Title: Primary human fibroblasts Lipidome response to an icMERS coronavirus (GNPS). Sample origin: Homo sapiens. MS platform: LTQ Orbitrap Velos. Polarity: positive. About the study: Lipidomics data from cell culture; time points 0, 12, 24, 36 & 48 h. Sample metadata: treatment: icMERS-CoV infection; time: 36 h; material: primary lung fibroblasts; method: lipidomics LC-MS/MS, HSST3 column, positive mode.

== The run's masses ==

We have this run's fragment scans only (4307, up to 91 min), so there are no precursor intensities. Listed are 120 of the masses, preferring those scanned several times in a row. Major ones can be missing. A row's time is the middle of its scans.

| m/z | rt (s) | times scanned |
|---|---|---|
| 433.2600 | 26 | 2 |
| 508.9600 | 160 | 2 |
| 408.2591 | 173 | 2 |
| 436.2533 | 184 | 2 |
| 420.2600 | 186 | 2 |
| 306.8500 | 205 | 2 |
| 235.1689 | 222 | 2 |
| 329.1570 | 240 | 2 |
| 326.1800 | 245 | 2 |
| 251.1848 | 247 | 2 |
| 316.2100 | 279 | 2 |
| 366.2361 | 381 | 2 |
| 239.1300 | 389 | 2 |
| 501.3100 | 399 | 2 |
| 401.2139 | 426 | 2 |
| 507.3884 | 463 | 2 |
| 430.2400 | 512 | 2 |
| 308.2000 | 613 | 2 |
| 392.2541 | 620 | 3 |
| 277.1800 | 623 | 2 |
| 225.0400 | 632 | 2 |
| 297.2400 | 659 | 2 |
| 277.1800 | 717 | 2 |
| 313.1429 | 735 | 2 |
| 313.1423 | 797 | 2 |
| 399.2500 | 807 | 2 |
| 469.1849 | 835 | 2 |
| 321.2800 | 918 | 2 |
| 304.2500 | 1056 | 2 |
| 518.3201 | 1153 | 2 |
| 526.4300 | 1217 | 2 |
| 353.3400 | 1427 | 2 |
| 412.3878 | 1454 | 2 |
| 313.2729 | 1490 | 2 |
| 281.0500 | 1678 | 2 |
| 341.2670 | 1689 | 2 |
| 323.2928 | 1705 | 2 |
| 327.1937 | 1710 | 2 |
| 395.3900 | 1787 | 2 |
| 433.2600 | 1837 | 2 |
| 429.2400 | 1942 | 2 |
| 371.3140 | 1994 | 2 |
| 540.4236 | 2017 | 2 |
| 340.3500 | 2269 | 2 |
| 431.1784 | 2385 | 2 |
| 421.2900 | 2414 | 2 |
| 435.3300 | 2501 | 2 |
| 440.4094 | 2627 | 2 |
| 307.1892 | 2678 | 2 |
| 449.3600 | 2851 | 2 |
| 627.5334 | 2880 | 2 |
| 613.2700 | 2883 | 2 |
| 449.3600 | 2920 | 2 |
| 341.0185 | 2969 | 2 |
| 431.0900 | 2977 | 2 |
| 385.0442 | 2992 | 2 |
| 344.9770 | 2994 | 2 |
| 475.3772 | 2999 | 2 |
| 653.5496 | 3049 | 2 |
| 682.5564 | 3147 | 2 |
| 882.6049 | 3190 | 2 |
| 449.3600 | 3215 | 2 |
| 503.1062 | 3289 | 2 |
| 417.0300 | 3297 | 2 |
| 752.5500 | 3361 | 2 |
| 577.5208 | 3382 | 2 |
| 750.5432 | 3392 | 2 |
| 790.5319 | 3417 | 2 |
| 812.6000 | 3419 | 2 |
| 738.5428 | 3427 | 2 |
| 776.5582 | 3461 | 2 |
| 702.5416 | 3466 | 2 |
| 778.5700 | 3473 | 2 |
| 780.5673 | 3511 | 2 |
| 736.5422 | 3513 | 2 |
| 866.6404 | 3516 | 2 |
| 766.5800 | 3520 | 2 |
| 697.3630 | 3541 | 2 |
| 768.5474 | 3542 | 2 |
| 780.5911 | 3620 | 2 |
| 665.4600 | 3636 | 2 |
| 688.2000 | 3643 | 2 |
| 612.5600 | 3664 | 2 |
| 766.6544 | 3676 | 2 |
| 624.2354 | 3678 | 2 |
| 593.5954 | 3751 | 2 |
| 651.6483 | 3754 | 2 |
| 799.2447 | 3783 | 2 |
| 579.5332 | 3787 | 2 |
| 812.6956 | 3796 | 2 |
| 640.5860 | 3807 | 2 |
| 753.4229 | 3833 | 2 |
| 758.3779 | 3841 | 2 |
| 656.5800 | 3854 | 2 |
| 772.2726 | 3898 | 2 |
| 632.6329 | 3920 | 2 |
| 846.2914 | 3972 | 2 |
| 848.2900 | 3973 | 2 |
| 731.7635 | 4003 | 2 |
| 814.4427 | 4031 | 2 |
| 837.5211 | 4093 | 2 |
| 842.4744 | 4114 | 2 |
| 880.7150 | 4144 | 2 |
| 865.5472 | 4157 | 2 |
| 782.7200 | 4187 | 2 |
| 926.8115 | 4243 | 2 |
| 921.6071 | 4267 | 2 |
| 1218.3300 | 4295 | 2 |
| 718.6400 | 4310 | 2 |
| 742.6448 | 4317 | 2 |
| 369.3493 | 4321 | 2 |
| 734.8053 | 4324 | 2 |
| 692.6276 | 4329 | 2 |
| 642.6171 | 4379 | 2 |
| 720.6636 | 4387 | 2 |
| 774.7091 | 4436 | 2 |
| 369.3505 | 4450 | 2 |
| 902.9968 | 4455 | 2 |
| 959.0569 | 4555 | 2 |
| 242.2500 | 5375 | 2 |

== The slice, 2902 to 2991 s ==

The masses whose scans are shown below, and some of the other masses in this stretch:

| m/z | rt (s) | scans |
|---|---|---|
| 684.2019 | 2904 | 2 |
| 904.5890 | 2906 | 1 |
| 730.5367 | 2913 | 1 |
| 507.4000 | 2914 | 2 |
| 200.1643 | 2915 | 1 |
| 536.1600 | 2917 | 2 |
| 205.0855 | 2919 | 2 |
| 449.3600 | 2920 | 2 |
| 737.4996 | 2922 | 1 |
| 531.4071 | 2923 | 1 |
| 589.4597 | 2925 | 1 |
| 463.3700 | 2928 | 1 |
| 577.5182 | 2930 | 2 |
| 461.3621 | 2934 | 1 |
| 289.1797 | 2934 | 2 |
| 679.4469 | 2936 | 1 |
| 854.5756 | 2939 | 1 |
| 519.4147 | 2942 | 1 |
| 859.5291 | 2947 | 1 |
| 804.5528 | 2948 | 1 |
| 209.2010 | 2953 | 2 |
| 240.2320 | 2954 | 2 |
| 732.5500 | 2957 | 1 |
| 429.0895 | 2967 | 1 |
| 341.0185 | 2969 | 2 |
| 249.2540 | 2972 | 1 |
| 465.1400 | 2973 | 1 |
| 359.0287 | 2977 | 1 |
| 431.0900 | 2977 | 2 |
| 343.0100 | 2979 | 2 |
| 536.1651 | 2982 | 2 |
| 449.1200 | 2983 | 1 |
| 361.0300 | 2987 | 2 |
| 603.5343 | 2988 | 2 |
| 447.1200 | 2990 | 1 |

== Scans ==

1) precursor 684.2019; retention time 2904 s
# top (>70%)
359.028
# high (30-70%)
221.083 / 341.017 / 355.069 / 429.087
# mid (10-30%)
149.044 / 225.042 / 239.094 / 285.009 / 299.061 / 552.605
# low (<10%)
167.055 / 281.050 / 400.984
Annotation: Reads as siloxane background ion.

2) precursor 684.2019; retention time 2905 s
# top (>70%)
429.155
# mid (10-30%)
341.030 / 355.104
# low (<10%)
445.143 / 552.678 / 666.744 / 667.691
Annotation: Reads as siloxane background ion. This scan alone may not settle the call.

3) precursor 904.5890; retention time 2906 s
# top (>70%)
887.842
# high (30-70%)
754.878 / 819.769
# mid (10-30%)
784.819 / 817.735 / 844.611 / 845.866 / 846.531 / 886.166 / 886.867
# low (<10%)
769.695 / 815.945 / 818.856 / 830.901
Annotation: Best ion formula, uncertain: C47H87NO13P+. Much of the strong signal is not assigned to this ion.

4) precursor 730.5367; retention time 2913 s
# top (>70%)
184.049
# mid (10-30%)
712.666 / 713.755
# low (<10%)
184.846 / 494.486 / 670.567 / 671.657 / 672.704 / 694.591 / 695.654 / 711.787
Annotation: Best ion formula, uncertain: C40H77NO8P+.

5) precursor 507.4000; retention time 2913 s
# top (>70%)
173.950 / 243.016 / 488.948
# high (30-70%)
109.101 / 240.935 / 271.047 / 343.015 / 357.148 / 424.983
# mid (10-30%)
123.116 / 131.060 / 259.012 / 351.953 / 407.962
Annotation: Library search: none. No formula scored well. By mass alone: 123.116 C9H15+.

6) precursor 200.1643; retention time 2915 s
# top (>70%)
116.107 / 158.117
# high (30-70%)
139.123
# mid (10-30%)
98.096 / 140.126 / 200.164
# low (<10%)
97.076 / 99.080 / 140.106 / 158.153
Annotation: Ion C11H22NO2+, likely [M+H]+ of C11H21NO2; structure open.
Assigned peaks:
- 98.096 C6H12N+
- 116.107 C6H14NO+ loss of C5H8O
- 140.106 C8H14NO+ loss of C3H8O
- 158.117 C8H16NO2+ loss of C3H6
- 200.164 C11H22NO2+ (precursor)

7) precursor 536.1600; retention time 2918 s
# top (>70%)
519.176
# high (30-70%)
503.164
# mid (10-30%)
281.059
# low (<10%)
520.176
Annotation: Reads as siloxane background ion. This scan alone may not settle the call.

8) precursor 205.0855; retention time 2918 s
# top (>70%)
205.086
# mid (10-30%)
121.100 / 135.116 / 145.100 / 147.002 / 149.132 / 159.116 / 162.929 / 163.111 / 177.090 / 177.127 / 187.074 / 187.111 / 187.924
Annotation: Best ion formula, uncertain: C12H13O3+.

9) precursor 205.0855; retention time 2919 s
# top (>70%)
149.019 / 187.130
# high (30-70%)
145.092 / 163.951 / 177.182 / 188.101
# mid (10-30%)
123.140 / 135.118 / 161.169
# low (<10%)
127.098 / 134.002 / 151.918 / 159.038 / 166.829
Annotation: The ion is C12H13O3+. This scan alone may not settle the call. Much of the strong signal is not assigned to this ion.

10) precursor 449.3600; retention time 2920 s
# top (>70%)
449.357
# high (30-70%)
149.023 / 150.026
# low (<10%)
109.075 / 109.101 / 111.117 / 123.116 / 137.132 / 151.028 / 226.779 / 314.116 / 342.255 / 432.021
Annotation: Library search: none. No formula scored well. By mass alone: 111.117 C8H15+, 109.101 C8H13+.

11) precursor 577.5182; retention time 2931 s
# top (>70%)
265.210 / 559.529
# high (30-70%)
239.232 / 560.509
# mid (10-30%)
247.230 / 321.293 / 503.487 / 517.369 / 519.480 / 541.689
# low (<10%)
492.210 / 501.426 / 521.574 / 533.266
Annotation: The ion is C37H69O4+. This scan alone may not settle the call.

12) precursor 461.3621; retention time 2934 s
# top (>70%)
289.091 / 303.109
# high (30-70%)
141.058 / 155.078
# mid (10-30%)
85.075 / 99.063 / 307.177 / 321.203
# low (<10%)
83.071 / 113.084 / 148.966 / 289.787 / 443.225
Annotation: The ion is C29H49O4+. This scan alone may not settle the call. Much of the strong signal is not assigned to this ion.

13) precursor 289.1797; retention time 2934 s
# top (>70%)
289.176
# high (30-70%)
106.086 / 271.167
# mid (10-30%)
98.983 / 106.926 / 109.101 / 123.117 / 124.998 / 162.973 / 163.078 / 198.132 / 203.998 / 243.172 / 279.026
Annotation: Best ion formula, uncertain: C18H25O3+.

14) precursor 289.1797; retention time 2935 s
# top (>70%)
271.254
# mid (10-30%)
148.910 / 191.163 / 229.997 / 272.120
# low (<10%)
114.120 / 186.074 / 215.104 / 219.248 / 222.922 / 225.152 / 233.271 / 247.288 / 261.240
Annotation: Best ion formula, uncertain: C18H25O3+. This scan alone may not settle the call. Much of the strong signal is not assigned to this ion.

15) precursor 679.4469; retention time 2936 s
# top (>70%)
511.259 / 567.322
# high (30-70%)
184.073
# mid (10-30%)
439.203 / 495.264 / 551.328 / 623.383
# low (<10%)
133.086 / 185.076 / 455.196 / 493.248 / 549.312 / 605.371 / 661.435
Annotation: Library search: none. Formula candidates: C44H59N2O4+ 0.11. Losses from the precursor: C4H8 to 623.383.

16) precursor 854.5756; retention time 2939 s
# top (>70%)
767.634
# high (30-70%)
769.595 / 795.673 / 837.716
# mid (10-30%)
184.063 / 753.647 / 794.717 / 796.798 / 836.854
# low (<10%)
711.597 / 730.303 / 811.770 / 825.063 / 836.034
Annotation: Best ion formula, uncertain: C43H85NO13P+. Another ion of the same compound would help confirm this. Much of the strong signal is not assigned to this ion.

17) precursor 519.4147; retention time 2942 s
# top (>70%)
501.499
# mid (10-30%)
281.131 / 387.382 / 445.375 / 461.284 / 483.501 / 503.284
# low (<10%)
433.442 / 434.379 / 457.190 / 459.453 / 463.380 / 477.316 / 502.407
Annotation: Best ion formula, uncertain: C31H55N2O4+. This scan alone may not settle the call.

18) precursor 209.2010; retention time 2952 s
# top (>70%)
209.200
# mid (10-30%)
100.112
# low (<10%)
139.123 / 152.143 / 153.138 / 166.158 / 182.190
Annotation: Ion C13H25N2+, likely [M+H]+ of C13H24N2; structure open.
Assigned peaks:
- 100.112 C6H14N+
- 139.123 C8H15N2+ loss of C5H10
- 152.143 C10H18N+ loss of C3H7N
- 153.138 C9H17N2+ loss of C4H8
- 166.158 C11H20N+ loss of C2H5N
- 182.190 C12H24N+ loss of HCN
- 209.200 C13H25N2+ (precursor)

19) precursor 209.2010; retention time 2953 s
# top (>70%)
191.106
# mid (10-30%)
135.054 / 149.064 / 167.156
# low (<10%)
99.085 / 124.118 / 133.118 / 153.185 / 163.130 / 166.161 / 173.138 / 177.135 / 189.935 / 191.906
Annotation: The ion is C13H25N2+. This scan alone may not settle the call. Much of the strong signal is not assigned to this ion.

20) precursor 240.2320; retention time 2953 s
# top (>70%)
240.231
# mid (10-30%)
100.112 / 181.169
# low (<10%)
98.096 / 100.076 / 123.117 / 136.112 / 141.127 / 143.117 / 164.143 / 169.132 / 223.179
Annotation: Best ion formula, uncertain: C15H30NO+.

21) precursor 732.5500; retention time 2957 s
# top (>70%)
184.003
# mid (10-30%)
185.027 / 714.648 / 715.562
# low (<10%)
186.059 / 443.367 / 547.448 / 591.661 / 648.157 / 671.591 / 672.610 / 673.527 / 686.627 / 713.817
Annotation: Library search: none. Formula candidates: C40H79NO8P+ 0.23.

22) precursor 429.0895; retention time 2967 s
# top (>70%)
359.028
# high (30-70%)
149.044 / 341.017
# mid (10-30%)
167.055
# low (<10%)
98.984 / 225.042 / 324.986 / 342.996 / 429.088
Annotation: Reads as siloxane background ion.

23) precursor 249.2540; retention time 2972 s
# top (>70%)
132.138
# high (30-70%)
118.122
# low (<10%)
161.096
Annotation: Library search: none. No formula scored well. By mass alone: 132.138 C7H18NO+, 118.122 C6H16NO+.

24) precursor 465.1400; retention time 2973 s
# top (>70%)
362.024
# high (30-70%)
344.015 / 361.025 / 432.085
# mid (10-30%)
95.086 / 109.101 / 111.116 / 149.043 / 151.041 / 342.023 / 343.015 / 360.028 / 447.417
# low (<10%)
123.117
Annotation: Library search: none. No formula scored well. By mass alone: 123.117 C9H15+, 111.116 C8H15+, 109.101 C8H13+, 95.086 C7H11+.

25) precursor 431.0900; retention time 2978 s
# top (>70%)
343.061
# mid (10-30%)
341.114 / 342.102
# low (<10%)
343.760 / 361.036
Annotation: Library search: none. Formula candidates: C20H19N2O7S+ 0.10.

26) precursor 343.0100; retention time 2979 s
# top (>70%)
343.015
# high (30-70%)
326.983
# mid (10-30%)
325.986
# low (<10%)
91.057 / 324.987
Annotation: Reads as inorganic or metal-containing ion.

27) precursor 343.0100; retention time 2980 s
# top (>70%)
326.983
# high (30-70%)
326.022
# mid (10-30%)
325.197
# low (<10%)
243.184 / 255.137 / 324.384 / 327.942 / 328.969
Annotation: Reads as inorganic or metal-containing ion. This scan alone may not settle the call.

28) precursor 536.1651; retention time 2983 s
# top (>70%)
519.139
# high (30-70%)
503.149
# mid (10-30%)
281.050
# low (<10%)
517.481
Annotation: Reads as siloxane background ion. This scan alone may not settle the call.

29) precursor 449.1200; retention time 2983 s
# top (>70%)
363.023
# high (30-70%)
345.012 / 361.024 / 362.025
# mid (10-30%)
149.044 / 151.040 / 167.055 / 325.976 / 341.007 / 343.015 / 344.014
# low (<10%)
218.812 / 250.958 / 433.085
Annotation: Reads as metal adduct ion.

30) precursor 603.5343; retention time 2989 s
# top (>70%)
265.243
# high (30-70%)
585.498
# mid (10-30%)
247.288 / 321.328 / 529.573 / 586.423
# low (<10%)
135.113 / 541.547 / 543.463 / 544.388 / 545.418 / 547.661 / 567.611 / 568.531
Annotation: The ion is C39H71O4+. This scan alone may not settle the call.

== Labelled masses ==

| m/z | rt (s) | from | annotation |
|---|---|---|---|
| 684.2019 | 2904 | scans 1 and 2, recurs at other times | probably a siloxane background ion (perhaps background, or a peak's tail) |
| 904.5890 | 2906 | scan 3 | tentatively C47H87NO13P+ (the spectrum may be mixed) |
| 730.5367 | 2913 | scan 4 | tentatively C40H77NO8P+ |
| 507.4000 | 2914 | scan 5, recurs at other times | no label (perhaps background, or a peak's tail) |
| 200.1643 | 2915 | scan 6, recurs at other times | probably C11H21NO2 [M+H]+ (perhaps background, or a peak's tail) |
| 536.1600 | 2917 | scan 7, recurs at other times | probably a siloxane background ion (perhaps background, or a peak's tail) |
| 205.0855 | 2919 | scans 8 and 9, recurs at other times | tentatively C12H13O3+ (perhaps background, or a peak's tail) |
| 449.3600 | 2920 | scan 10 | no label |
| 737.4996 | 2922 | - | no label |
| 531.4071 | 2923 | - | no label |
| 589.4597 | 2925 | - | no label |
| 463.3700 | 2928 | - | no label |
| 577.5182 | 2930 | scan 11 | probably C37H69O4+ |
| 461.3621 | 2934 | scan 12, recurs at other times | probably C29H49O4+ (the spectrum may be mixed) (perhaps background, or a peak's tail) |
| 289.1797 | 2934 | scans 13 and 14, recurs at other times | tentatively C18H25O3+ (perhaps background, or a peak's tail) |
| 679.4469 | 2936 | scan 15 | no label |
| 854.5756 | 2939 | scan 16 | tentatively C43H85NO13P+ (the spectrum may be mixed) |
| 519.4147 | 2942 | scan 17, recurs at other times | tentatively C31H55N2O4+ (perhaps background, or a peak's tail) |
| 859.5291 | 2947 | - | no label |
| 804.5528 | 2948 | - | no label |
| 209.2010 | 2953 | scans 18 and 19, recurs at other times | probably C13H24N2 [M+H]+ (perhaps background, or a peak's tail) |
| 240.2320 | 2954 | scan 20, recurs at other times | tentatively C15H30NO+ (perhaps background, or a peak's tail) |
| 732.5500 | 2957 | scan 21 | no label |
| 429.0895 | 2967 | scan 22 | probably a siloxane background ion |
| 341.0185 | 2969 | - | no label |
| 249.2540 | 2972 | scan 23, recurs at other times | no label (perhaps background, or a peak's tail) |
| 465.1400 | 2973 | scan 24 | no label |
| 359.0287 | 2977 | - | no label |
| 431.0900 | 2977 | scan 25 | no label |
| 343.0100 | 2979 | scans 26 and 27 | probably an inorganic or metal-containing ion |
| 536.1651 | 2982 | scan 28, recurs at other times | probably a siloxane background ion (perhaps background, or a peak's tail) |
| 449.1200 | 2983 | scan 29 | probably a metal adduct ion |
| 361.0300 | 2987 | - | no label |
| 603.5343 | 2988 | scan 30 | probably C39H71O4+ |
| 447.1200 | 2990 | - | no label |